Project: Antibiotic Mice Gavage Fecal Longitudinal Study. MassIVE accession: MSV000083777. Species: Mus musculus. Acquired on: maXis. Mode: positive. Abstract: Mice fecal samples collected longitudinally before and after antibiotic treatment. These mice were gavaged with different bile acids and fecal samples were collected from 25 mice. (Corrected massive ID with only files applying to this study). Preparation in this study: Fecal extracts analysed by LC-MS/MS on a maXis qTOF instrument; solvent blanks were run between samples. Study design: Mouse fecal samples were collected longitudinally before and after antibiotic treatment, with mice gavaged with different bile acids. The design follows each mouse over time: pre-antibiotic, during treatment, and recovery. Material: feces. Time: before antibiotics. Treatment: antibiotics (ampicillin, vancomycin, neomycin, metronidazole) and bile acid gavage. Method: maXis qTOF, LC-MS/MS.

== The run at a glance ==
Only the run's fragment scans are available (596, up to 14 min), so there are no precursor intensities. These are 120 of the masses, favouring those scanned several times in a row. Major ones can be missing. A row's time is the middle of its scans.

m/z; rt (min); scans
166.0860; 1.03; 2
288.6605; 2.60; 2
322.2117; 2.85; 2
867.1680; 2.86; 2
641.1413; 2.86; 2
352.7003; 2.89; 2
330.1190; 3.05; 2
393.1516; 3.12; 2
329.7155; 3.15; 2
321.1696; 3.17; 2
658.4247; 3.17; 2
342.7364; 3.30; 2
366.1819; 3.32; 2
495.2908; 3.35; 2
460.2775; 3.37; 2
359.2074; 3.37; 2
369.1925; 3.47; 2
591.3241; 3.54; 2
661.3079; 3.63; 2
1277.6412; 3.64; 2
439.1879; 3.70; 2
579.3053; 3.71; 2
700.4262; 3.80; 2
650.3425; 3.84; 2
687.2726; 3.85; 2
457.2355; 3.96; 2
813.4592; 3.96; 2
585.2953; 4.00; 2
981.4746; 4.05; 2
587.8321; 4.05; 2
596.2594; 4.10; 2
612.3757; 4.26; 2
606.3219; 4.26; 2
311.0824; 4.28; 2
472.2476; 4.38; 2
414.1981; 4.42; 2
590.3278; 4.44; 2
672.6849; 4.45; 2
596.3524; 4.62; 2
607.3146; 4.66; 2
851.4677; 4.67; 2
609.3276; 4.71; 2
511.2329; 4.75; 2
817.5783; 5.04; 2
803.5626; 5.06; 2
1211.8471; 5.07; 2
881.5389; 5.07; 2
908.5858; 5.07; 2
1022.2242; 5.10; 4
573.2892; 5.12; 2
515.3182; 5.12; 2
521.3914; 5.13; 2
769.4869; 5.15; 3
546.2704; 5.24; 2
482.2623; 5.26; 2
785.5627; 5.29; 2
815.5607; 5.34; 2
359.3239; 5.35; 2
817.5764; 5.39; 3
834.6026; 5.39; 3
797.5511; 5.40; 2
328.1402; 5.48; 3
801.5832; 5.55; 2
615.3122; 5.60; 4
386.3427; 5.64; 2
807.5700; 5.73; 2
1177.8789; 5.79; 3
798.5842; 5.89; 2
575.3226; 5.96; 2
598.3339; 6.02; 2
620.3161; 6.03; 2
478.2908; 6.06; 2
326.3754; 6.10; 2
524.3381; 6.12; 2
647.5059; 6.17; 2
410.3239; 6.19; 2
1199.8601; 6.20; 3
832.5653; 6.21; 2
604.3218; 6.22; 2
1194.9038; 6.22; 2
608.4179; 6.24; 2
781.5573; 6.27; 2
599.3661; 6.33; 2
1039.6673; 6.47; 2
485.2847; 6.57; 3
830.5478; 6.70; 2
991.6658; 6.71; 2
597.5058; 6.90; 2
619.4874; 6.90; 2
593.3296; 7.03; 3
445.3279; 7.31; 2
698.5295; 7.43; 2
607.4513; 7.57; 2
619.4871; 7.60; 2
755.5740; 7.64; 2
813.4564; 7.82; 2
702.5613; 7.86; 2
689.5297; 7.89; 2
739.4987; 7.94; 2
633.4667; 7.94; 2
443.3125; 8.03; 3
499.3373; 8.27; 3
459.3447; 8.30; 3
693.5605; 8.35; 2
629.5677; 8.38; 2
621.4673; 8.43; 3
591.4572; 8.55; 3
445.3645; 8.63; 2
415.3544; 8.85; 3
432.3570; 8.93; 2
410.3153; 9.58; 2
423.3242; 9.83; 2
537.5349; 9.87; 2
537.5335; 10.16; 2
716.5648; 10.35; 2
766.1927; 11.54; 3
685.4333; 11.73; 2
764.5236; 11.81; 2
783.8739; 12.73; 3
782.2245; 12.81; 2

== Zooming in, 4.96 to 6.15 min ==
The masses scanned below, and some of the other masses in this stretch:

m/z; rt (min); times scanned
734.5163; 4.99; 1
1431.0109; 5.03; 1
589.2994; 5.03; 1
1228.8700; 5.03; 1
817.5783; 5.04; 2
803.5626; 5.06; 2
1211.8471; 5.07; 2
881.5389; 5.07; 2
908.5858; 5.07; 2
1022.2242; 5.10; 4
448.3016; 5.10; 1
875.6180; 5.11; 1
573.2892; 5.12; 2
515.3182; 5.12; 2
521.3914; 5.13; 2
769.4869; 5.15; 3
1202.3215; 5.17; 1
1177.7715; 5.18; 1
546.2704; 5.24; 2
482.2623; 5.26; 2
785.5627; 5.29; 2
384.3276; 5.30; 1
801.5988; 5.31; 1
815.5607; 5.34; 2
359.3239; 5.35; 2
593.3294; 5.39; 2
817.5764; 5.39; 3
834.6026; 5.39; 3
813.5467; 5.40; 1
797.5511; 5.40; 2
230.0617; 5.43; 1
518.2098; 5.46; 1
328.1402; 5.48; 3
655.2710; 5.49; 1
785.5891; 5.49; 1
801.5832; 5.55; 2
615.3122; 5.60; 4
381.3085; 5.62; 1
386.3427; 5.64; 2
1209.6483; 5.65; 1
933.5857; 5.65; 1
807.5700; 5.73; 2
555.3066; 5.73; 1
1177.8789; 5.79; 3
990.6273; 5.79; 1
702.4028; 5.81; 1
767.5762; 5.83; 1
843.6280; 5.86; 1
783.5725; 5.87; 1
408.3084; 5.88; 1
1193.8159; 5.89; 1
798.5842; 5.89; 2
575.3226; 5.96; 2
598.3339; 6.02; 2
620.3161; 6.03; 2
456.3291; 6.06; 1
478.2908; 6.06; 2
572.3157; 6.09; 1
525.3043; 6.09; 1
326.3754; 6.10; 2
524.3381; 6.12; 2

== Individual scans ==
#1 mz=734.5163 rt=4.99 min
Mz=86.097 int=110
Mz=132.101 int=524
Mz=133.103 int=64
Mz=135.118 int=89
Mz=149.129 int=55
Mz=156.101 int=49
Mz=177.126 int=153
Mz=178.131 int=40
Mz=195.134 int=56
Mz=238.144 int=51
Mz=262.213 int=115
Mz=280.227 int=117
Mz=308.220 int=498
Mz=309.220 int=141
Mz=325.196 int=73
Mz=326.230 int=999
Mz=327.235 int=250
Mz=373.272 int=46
Small ions: 135.118 C10H15+, 86.097 C5H12N+.

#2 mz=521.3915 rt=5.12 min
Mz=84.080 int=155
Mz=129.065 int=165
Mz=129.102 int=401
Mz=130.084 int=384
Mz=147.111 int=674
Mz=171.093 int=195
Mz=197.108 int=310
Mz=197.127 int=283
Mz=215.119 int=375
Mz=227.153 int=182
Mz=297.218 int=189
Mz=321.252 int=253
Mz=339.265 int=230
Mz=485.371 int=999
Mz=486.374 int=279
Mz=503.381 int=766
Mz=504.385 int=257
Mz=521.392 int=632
[M+H]+ of C30H52N2O5; probably Lys-DCA, CC(CCC(=O)NC(CCCCN)C(=O)O)C1CCC2C3CCC4CC(O)CCC4(C)C3CC(O)C12C or a near isomer. Confidence 0.77.
Peaks: 521.392 C30H53N2O5+ precursor; 503.381 C30H51N2O4+ (loss of H2O); 485.371 C30H49N2O3+ (loss of 2 H2O); 339.265 C19H35N2O3+ (loss of C11H18O2); 321.252 C19H33N2O2+; 297.218 C16H29N2O3+; 227.153 C15H19N2+; 215.119 C13H15N2O+; 197.127 C10H17N2O2+; 197.108 C13H13N2+; 171.093 C11H11N2+; 147.111 C6H15N2O2+; 129.102 C6H13N2O+; 129.065 C5H9N2O2+; 84.080 C5H10N+
Chance of each structure for C30H52N2O5 [M+H]+: Lys-DCA, CC(CCC(=O)NC(CCCCN)C(=O)O)C1CCC2C3CCC4CC(O)CCC4(C)C3CC(O)C12C: 0.20; Lys-CDCA, CC(CCC(=O)NC(CCCCN)C(=O)O)C1CCC2C3C(O)CC4CC(O)CCC4(C)C3CCC12C: 0.12; CC(CCC(=O)NC(CCCCN)C(=O)O)C1CCC2C3C(O)CC4CCCCC4(C)C3CC(O)C12C (in silico): 0.03; not listed: 0.65

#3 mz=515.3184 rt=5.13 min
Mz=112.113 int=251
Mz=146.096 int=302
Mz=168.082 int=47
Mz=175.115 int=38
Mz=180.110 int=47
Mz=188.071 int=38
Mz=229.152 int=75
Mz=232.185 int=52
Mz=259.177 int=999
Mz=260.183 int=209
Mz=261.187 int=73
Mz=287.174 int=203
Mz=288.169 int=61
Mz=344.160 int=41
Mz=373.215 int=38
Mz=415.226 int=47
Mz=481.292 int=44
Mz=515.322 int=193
C28H43N4O5+; most likely C28H42N4O5 as [M+H]+. No structure assigned. Confidence 0.80. Class: Carboxylic acids and derivatives.
Peaks: 515.322 C28H43N4O5+ precursor; 344.160 C18H22N3O4+ (loss of C10H21NO); 288.169 C16H22N3O2+; 259.177 C11H23N4O3+; 146.096 C10H12N+; 112.113 C7H14N+

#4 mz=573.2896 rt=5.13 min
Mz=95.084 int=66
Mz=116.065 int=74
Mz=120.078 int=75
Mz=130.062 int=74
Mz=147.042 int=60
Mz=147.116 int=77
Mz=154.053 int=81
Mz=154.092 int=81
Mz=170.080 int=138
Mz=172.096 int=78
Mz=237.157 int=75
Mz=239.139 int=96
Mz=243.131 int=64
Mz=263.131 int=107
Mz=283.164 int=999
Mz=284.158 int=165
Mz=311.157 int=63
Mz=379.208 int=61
Best ion formula, uncertain: C29H41N4O8+. This scan alone may not settle the call. Confidence 0.73.
Peaks: 283.164 C14H23N2O4+; 263.131 C16H15N4+; 243.131 C6H19N4O6+; 239.139 C12H19N2O3+; 237.157 C8H21N4O4+; 172.096 C8H14NO3+; 147.116 C11H15+; 120.078 C3H10N3O2+

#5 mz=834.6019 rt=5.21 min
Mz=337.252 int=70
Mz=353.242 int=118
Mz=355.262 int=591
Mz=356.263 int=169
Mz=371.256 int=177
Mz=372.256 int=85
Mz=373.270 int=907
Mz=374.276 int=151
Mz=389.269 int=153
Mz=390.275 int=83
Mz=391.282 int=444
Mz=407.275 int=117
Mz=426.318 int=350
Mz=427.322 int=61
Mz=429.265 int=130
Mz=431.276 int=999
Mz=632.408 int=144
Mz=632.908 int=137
Best ion formula, uncertain: C48H84NO10+. Confidence 0.88.
Peaks: 391.282 C24H39O4+; 389.269 C24H37O4+; 373.270 C24H37O3+; 372.256 C23H34NO3+; 371.256 C24H35O3+; 355.262 C24H35O2+; 337.252 C24H33O+

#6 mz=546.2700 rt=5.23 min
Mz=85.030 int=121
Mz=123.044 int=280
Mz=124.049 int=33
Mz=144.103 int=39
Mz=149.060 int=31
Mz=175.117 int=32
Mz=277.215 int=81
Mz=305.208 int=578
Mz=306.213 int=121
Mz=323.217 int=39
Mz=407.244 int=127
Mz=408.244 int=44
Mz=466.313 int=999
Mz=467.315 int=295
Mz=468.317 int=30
C26H44NO9S+; most likely C26H43NO9S as [M+H]+. No structure assigned. Confidence 0.94.
Peaks: 466.313 C26H44NO6+ (loss of SO3); 408.244 C19H38NO6S+ (loss of C7H6O3); 305.208 C19H29O3+; 277.215 C18H29O2+; 123.044 C7H7O2+; 85.030 C4H5O2+
Chance of each structure for C26H43NO9S [M+H]+: C[N+](C)(C)CC(CC(=O)[O-])OC(=O)CCCCCCCCCCCCc1cc(O)cc(OS(=O)(=O)O)c1 (in silico): 0.22; not listed: 0.78

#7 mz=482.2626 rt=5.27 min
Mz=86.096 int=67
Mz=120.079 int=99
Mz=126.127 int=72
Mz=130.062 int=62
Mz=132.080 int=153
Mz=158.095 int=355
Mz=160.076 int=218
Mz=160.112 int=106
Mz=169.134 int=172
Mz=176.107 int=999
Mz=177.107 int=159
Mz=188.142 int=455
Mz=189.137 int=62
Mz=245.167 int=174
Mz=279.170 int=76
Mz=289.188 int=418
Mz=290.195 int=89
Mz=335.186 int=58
Small ions: 160.112 C11H14N+, 126.127 C8H16N+, 86.096 C5H12N+. Tentative formulas, best first: C27H36N3O5+ 0.10.

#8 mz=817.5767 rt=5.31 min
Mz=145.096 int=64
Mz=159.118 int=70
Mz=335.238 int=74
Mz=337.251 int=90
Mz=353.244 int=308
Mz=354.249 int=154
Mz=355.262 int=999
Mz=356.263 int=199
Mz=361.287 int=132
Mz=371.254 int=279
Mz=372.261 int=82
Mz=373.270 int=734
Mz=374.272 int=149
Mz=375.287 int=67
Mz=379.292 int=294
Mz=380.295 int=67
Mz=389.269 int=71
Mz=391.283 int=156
Ion formula C48H81O10+; adduct and structure open. Much of the strong signal is not assigned to this ion.

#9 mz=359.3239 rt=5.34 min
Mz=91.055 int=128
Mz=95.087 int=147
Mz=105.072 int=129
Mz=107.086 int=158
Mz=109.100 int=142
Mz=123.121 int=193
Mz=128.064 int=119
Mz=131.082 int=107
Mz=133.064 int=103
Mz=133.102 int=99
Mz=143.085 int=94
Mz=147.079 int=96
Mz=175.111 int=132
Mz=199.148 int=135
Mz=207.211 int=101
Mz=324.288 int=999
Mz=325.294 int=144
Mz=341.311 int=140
Best ion formula, uncertain: C20H43N2O3+. This scan alone may not settle the call. Confidence 0.78.
Peaks: 324.288 C20H38NO2+ (loss of H2O + NH3); 175.111 C12H15O+; 147.079 C10H11O+; 143.085 C11H11+; 133.102 C10H13+; 133.064 C9H9O+; 131.082 C5H11N2O2+; 109.100 C8H13+; 107.086 C8H11+; 95.087 C7H11+; 91.055 C7H7+

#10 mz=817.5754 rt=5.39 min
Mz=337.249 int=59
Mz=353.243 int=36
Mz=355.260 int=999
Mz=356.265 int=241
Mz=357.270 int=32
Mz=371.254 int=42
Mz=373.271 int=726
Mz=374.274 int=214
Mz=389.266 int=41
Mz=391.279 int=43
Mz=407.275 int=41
Ion formula C48H81O10+; adduct and structure open. Confidence 1.00.
Peaks: 389.266 C24H37O4+; 373.271 C24H37O3+; 355.260 C24H35O2+; 337.249 C24H33O+

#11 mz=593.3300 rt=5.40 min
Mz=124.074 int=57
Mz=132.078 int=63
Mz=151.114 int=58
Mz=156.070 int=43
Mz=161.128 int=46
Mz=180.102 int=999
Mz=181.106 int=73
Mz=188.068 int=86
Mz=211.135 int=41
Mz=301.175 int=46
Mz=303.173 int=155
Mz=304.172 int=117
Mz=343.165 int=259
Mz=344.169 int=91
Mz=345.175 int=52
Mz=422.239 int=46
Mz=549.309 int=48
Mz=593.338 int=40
C33H45N4O6+; most likely C33H44N4O6 as [M+H]+. No structure assigned. Confidence 0.89.
Peaks: 593.338 C33H45N4O6+ precursor; 549.309 C31H41N4O5+ (loss of C2H4O); 345.175 C14H25N4O6+; 343.165 C19H23N2O4+; 304.172 C21H22NO+; 301.175 C14H25N2O5+; 211.135 C12H19O3+; 180.102 C10H14NO2+; 161.128 C7H17N2O2+; 132.078 C4H10N3O2+
Chance of each structure for C33H44N4O6 [M+H]+: Urobilinogen, CCC1=C(C)C(Cc2[nH]c(Cc3[nH]c(CC4NC(=O)C(C)=C4CC)c(C)c3CCC(=O)O)c(CCC(=O)O)c2C)NC1=O: 0.47; CCC1=C(C)C(Cc2[nH]c(Cc3[nH]c(CC4NC(=O)C(CC)=C4C)c(C)c3CCC(=O)O)c(CCC(=O)O)c2C)NC1=O: 0.04; CCC1=C(C)C(Cc2[nH]c(Cc3[nH]c(C=C4NC(=O)C(C)C4CC)c(C)c3CCC(=O)O)c(CCC(=O)O)c2C)NC1=O: 0.04; not listed: 0.45

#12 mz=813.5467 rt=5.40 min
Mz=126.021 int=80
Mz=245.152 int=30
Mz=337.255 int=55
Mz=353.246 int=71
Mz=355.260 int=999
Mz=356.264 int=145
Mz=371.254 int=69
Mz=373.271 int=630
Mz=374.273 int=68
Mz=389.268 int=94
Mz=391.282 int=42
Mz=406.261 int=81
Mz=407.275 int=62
Best ion formula, uncertain: C48H77O10+. This scan alone may not settle the call. Confidence 0.88.
Peaks: 407.275 C31H35+; 391.282 C24H39O4+; 389.268 C24H37O4+; 373.271 C24H37O3+; 355.260 C24H35O2+; 353.246 C24H33O2+

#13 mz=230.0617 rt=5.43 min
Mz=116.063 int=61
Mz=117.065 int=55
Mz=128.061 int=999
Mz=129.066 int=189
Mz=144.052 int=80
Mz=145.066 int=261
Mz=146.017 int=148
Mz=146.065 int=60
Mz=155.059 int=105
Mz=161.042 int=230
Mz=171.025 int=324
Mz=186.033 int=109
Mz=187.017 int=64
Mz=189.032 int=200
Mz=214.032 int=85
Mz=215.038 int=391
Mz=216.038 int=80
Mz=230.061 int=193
C13H12NOS+; most likely C13H11NOS as [M+H]+. No structure assigned. Confidence 0.94.
Peaks: 230.061 C13H12NOS+ precursor; 214.032 C12H8NOS+ (loss of CH4); 171.025 C11H7S+ (loss of C2H5NO); 161.042 C10H9S+ (loss of C3H3NO); 145.066 C10H9O+ (loss of C3H3NS)
Chance of each structure for C13H11NOS [M+H]+: 2,4-dimethylbenzo[e][1,3]benzothiazol-5-ol, Cc1nc2c(s1)c(C)c(O)c1ccccc12: 0.51; not listed: 0.49

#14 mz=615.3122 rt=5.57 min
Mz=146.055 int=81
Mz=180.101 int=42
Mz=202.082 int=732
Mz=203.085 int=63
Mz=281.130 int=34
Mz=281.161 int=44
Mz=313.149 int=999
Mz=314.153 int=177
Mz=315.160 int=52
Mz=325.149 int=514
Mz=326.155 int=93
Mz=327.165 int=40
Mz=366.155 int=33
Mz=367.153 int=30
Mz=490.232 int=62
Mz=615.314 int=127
[M+Na]+ of C33H44N4O6, probably Urobilinogen, CCC1=C(C)C(Cc2[nH]c(Cc3[nH]c(CC4NC(=O)C(C)=C4CC)c(C)c3CCC(=O)O)c(CCC(=O)O)c2C)NC1=O. Confidence 0.72.
Peaks: 615.314 C33H44N4NaO6+ precursor; 180.101 C10H14NO2+; 146.055 C4H8N3O3+
Chance of each structure for C33H44N4O6 [M+Na]+: Urobilinogen, CCC1=C(C)C(Cc2[nH]c(Cc3[nH]c(CC4NC(=O)C(C)=C4CC)c(C)c3CCC(=O)O)c(CCC(=O)O)c2C)NC1=O: 0.72; CCC1=C(C)C(Cc2[nH]c(Cc3[nH]c(CC4NC(=O)C(CC)=C4C)c(C)c3CCC(=O)O)c(CCC(=O)O)c2C)NC1=O: 0.08; not listed: 0.20

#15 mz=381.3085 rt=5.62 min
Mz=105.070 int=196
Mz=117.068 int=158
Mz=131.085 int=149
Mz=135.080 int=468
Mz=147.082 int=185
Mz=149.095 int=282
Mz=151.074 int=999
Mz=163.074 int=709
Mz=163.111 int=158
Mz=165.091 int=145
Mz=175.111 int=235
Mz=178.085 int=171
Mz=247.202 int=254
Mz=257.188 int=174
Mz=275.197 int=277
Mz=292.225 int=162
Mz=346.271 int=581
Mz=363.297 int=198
Best ion formula, uncertain: C22H41N2O3+. Confidence 0.55.
Peaks: 363.297 C22H39N2O2+ (loss of H2O); 346.271 C22H36NO2+ (loss of H2O + NH3); 292.225 C18H30NO2+ (loss of C4H11NO); 257.188 C13H25N2O3+ (loss of C9H16); 247.202 C12H27N2O3+ (loss of C10H14); 178.085 C10H12NO2+; 175.111 C12H15O+; 165.091 C10H13O2+; 163.111 C11H15O+; 163.074 C10H11O2+; 151.074 C9H11O2+; 149.095 C10H13O+; 135.080 C9H11O+; 131.085 C10H11+; 117.068 C9H9+; 105.070 C8H9+

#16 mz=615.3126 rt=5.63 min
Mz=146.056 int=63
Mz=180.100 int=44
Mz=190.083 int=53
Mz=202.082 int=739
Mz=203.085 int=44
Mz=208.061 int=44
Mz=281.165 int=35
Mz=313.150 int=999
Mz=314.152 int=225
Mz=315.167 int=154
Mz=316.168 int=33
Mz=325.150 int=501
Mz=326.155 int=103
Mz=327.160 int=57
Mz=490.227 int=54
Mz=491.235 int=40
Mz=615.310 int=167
[M+Na]+ of C33H44N4O6, probably Urobilinogen, CCC1=C(C)C(Cc2[nH]c(Cc3[nH]c(CC4NC(=O)C(C)=C4CC)c(C)c3CCC(=O)O)c(CCC(=O)O)c2C)NC1=O. Confidence 0.72. Class: Tetrapyrroles and derivatives.
Peaks: 615.310 C33H44N4NaO6+ precursor; 208.061 C10H10NO4+; 146.056 C4H8N3O3+
Chance of each structure for C33H44N4O6 [M+Na]+: Urobilinogen, CCC1=C(C)C(Cc2[nH]c(Cc3[nH]c(CC4NC(=O)C(C)=C4CC)c(C)c3CCC(=O)O)c(CCC(=O)O)c2C)NC1=O: 0.72; CCC1=C(C)C(Cc2[nH]c(Cc3[nH]c(CC4NC(=O)C(CC)=C4C)c(C)c3CCC(=O)O)c(CCC(=O)O)c2C)NC1=O: 0.08; not listed: 0.20

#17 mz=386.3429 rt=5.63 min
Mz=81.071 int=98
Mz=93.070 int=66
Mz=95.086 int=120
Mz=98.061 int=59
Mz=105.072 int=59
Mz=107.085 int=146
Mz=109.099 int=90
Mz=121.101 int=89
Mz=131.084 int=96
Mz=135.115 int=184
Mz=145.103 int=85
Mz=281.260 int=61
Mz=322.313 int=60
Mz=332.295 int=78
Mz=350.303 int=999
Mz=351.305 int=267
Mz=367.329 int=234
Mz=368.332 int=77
Small ions: 98.061 C5H8NO+, 95.086 C7H11+, 93.070 C7H9+, 81.071 C6H9+. Tentative formulas, best first: C23H48NOS+ 0.21.

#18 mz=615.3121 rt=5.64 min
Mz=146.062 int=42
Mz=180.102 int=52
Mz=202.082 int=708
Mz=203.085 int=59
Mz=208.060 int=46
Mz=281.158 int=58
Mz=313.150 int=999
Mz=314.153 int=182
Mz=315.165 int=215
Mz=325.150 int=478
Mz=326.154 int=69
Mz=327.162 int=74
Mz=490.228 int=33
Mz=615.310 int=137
[M+Na]+ of C33H44N4O6, probably Urobilinogen, CCC1=C(C)C(Cc2[nH]c(Cc3[nH]c(CC4NC(=O)C(C)=C4CC)c(C)c3CCC(=O)O)c(CCC(=O)O)c2C)NC1=O. Confidence 0.71.
Peaks: 615.310 C33H44N4NaO6+ precursor; 208.060 C10H10NO4+; 180.102 C10H14NO2+
Chance of each structure for C33H44N4O6 [M+Na]+: Urobilinogen, CCC1=C(C)C(Cc2[nH]c(Cc3[nH]c(CC4NC(=O)C(C)=C4CC)c(C)c3CCC(=O)O)c(CCC(=O)O)c2C)NC1=O: 0.71; CCC1=C(C)C(Cc2[nH]c(Cc3[nH]c(CC4NC(=O)C(CC)=C4C)c(C)c3CCC(=O)O)c(CCC(=O)O)c2C)NC1=O: 0.08; not listed: 0.21

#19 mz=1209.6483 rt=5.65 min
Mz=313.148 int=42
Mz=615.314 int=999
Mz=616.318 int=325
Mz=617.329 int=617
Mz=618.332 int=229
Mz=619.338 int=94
Best ion formula, uncertain: C66H88N8NaO12+. The selected precursor is its M+2 isotope peak.

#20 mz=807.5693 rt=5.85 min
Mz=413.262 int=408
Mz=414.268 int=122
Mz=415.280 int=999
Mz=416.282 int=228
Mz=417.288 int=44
Ion formula C48H80NaO8+; adduct and structure open. Confidence 1.00. Class: Steroids and steroid derivatives.
Peaks: 413.262 C24H38NaO4+

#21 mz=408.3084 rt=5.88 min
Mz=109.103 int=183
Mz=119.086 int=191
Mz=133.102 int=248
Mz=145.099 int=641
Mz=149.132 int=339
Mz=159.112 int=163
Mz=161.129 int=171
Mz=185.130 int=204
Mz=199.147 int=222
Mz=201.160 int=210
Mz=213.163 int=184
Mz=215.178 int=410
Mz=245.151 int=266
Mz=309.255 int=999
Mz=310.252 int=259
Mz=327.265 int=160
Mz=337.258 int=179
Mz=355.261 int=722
Ion formula C24H42NO4+; adduct and structure open. Confidence 1.00.
Peaks: 355.261 C24H35O2+ (loss of 2 H2O + NH3); 310.252 C22H32N+; 309.255 C23H33+; 215.178 C16H23+ (loss of C8H19NO4); 213.163 C16H21+; 199.147 C15H19+; 149.132 C11H17+; 133.102 C10H13+; 119.086 C9H11+

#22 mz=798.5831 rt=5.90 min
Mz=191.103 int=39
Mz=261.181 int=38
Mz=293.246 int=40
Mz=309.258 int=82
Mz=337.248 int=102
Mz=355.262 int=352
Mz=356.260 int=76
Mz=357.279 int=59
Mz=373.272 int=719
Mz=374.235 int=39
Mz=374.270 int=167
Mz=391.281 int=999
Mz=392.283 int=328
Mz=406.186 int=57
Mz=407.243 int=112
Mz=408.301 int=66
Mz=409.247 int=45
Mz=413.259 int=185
Best ion formula, uncertain: C48H80NO8+. This ion alone may not settle the call. Confidence 0.81.
Peaks: 407.243 C23H35O6+; 406.186 C21H28NO7+; 391.281 C24H39O4+; 374.270 C23H36NO3+; 373.272 C24H37O3+; 357.279 C24H37O2+; 356.260 C23H34NO2+; 355.262 C24H35O2+; 309.258 C23H33+

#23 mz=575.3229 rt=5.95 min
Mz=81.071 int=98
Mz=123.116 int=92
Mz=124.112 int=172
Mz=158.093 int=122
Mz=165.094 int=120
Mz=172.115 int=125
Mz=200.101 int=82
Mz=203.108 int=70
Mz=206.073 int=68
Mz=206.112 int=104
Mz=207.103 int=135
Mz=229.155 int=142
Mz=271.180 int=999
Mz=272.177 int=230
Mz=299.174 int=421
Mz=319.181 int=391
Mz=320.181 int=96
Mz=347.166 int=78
Small ions: 124.112 C8H14N+, 81.071 C6H9+.

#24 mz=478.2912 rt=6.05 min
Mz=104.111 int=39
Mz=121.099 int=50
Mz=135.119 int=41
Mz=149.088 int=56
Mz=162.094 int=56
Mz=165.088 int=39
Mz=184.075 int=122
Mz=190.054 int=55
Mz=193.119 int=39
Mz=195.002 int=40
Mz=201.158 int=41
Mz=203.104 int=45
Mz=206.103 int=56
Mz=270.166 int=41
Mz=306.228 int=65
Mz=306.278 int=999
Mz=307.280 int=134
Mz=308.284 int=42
C23H45NO7P+; most likely C23H44NO7P as [M+H]+. No structure assigned. Confidence 0.77. Class: Glycerophospholipids.
Peaks: 306.278 C20H36NO+ (loss of C3H9O6P); 203.104 C13H15O2+
Chance of each structure for C23H44NO7P [M+H]+: GP-NAE 18:2, CCCCCC=CCC=CCCCCCCCC(=O)NCCOP(=O)(O)OCC(O)CO: 0.39; CCCCCC=CCC=CCCCCCCCC(=O)C(CN)OP(=O)(O)OCC(O)CO: 0.08; not listed: 0.53

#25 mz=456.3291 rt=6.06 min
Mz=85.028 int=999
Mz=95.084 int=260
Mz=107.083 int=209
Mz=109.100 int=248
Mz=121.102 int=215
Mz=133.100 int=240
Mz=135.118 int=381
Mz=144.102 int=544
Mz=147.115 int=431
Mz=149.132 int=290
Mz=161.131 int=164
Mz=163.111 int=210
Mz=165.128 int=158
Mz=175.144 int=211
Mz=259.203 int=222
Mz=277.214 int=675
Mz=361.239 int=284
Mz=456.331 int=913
Fragments are those of a acylcarnitine. Mass fits CAR 18:2;O2, C25H45NO6, as [M+H]+.
Peaks: 456.331 C25H46NO6+ precursor; 361.239 C22H33O4+; 277.214 C18H29O2+ (loss of C7H17NO4); 165.128 C11H17O+; 163.111 C11H15O+; 161.131 C12H17+; 149.132 C11H17+; 147.115 C11H15+; 144.102 C7H14NO2+; 135.118 C10H15+; 133.100 C10H13+; 121.102 C9H13+; 109.100 C8H13+; 95.084 C7H11+; 85.028 C4H5O2+

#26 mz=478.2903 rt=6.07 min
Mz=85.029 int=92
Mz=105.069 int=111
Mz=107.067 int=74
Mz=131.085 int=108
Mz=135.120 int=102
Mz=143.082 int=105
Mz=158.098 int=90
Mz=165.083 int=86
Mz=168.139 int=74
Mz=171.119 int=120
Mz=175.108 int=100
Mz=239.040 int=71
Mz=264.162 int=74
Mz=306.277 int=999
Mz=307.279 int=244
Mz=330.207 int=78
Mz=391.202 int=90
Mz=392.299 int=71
Best ion formula, uncertain: C23H45NO7P+. Confidence 0.61. Class: Glycerophospholipids.
Peaks: 330.207 C20H28NO3+; 306.277 C20H36NO+ (loss of C3H9O6P); 168.139 C10H18NO+; 131.085 C10H11+; 105.069 C8H9+; 85.029 C4H5O2+
Chance of each structure for C23H44NO7P [M+H]+: GP-NAE 18:2, CCCCCC=CCC=CCCCCCCCC(=O)NCCOP(=O)(O)OCC(O)CO: 0.40; CCCCCC=CCC=CCCCCCCCC(=O)C(CN)OP(=O)(O)OCC(O)CO: 0.05; not listed: 0.55

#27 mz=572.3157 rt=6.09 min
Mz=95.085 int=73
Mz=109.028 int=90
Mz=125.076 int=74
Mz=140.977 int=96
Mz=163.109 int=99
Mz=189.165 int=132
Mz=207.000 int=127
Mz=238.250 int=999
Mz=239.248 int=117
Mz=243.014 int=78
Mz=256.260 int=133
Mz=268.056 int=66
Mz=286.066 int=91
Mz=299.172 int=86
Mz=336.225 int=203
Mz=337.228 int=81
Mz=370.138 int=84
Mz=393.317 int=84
No annotation.

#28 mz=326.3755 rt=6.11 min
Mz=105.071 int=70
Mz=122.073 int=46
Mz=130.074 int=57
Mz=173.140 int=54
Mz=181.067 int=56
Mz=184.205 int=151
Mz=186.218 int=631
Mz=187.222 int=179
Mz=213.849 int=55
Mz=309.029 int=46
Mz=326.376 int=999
[M]+ of C22H48N; a weak lead is Didecyl-dimethylammonium, CCCCCCCCCC[N+](C)(C)CCCCCCCCCC or something close to it.

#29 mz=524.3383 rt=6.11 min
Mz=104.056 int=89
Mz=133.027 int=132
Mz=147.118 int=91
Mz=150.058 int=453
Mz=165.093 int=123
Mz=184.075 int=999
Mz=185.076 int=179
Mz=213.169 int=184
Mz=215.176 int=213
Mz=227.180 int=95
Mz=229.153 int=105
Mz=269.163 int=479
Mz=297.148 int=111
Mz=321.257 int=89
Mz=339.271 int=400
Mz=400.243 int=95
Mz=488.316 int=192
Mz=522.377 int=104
Unassigned.

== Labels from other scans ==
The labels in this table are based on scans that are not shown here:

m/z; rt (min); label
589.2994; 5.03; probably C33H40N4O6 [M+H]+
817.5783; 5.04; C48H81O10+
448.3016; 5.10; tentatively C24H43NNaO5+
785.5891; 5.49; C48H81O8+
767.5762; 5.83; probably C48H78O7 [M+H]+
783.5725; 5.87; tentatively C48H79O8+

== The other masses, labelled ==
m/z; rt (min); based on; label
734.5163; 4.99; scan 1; unknown
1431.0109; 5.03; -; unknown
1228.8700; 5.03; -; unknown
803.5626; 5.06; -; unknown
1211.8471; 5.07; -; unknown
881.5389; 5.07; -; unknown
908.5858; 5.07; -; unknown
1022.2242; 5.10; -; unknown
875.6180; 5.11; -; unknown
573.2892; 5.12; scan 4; tentatively C29H41N4O8+
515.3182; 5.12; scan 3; probably C28H42N4O5 [M+H]+
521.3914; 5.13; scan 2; likely Lys-DCA or an isomer, C30H52N2O5 [M+H]+
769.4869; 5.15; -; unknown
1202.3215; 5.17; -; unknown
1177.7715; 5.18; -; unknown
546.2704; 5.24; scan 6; probably C26H43NO9S [M+H]+
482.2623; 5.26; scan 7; unknown
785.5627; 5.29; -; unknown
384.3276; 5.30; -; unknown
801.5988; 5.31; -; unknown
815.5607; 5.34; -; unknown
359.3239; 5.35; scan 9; tentatively C20H43N2O3+
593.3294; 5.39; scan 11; probably C33H44N4O6 [M+H]+
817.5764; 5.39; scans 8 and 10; probably C48H81O10+ (the spectrum may be mixed)
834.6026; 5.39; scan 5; tentatively C48H84NO10+
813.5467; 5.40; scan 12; tentatively C48H77O10+
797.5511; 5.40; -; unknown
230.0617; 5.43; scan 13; probably C13H11NOS [M+H]+
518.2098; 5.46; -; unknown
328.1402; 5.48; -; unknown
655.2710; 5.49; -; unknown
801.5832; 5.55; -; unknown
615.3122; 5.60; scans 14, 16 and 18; likely Urobilinogen, C33H44N4O6 [M+Na]+
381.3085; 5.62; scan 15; tentatively C22H41N2O3+
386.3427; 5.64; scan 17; unknown
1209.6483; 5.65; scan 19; perhaps an isotope peak of C66H88N8NaO12+
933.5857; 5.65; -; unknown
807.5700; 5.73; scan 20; C48H80NaO8+
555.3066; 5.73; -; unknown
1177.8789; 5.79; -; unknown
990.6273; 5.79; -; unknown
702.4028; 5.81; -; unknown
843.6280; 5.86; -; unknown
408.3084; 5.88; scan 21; C24H42NO4+
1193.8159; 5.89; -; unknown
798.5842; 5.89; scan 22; tentatively C48H80NO8+
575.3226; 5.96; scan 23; unknown
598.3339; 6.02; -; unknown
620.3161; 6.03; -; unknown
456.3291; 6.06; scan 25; CAR 18:2;O2, C25H45NO6 [M+H]+
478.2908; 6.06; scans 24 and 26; probably C23H44NO7P [M+H]+
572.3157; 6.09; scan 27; unknown
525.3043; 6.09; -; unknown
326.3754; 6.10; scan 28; tentatively Didecyl-dimethylammonium or an isomer, C22H48N [M]+, usually a lab contaminant
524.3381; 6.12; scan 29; unknown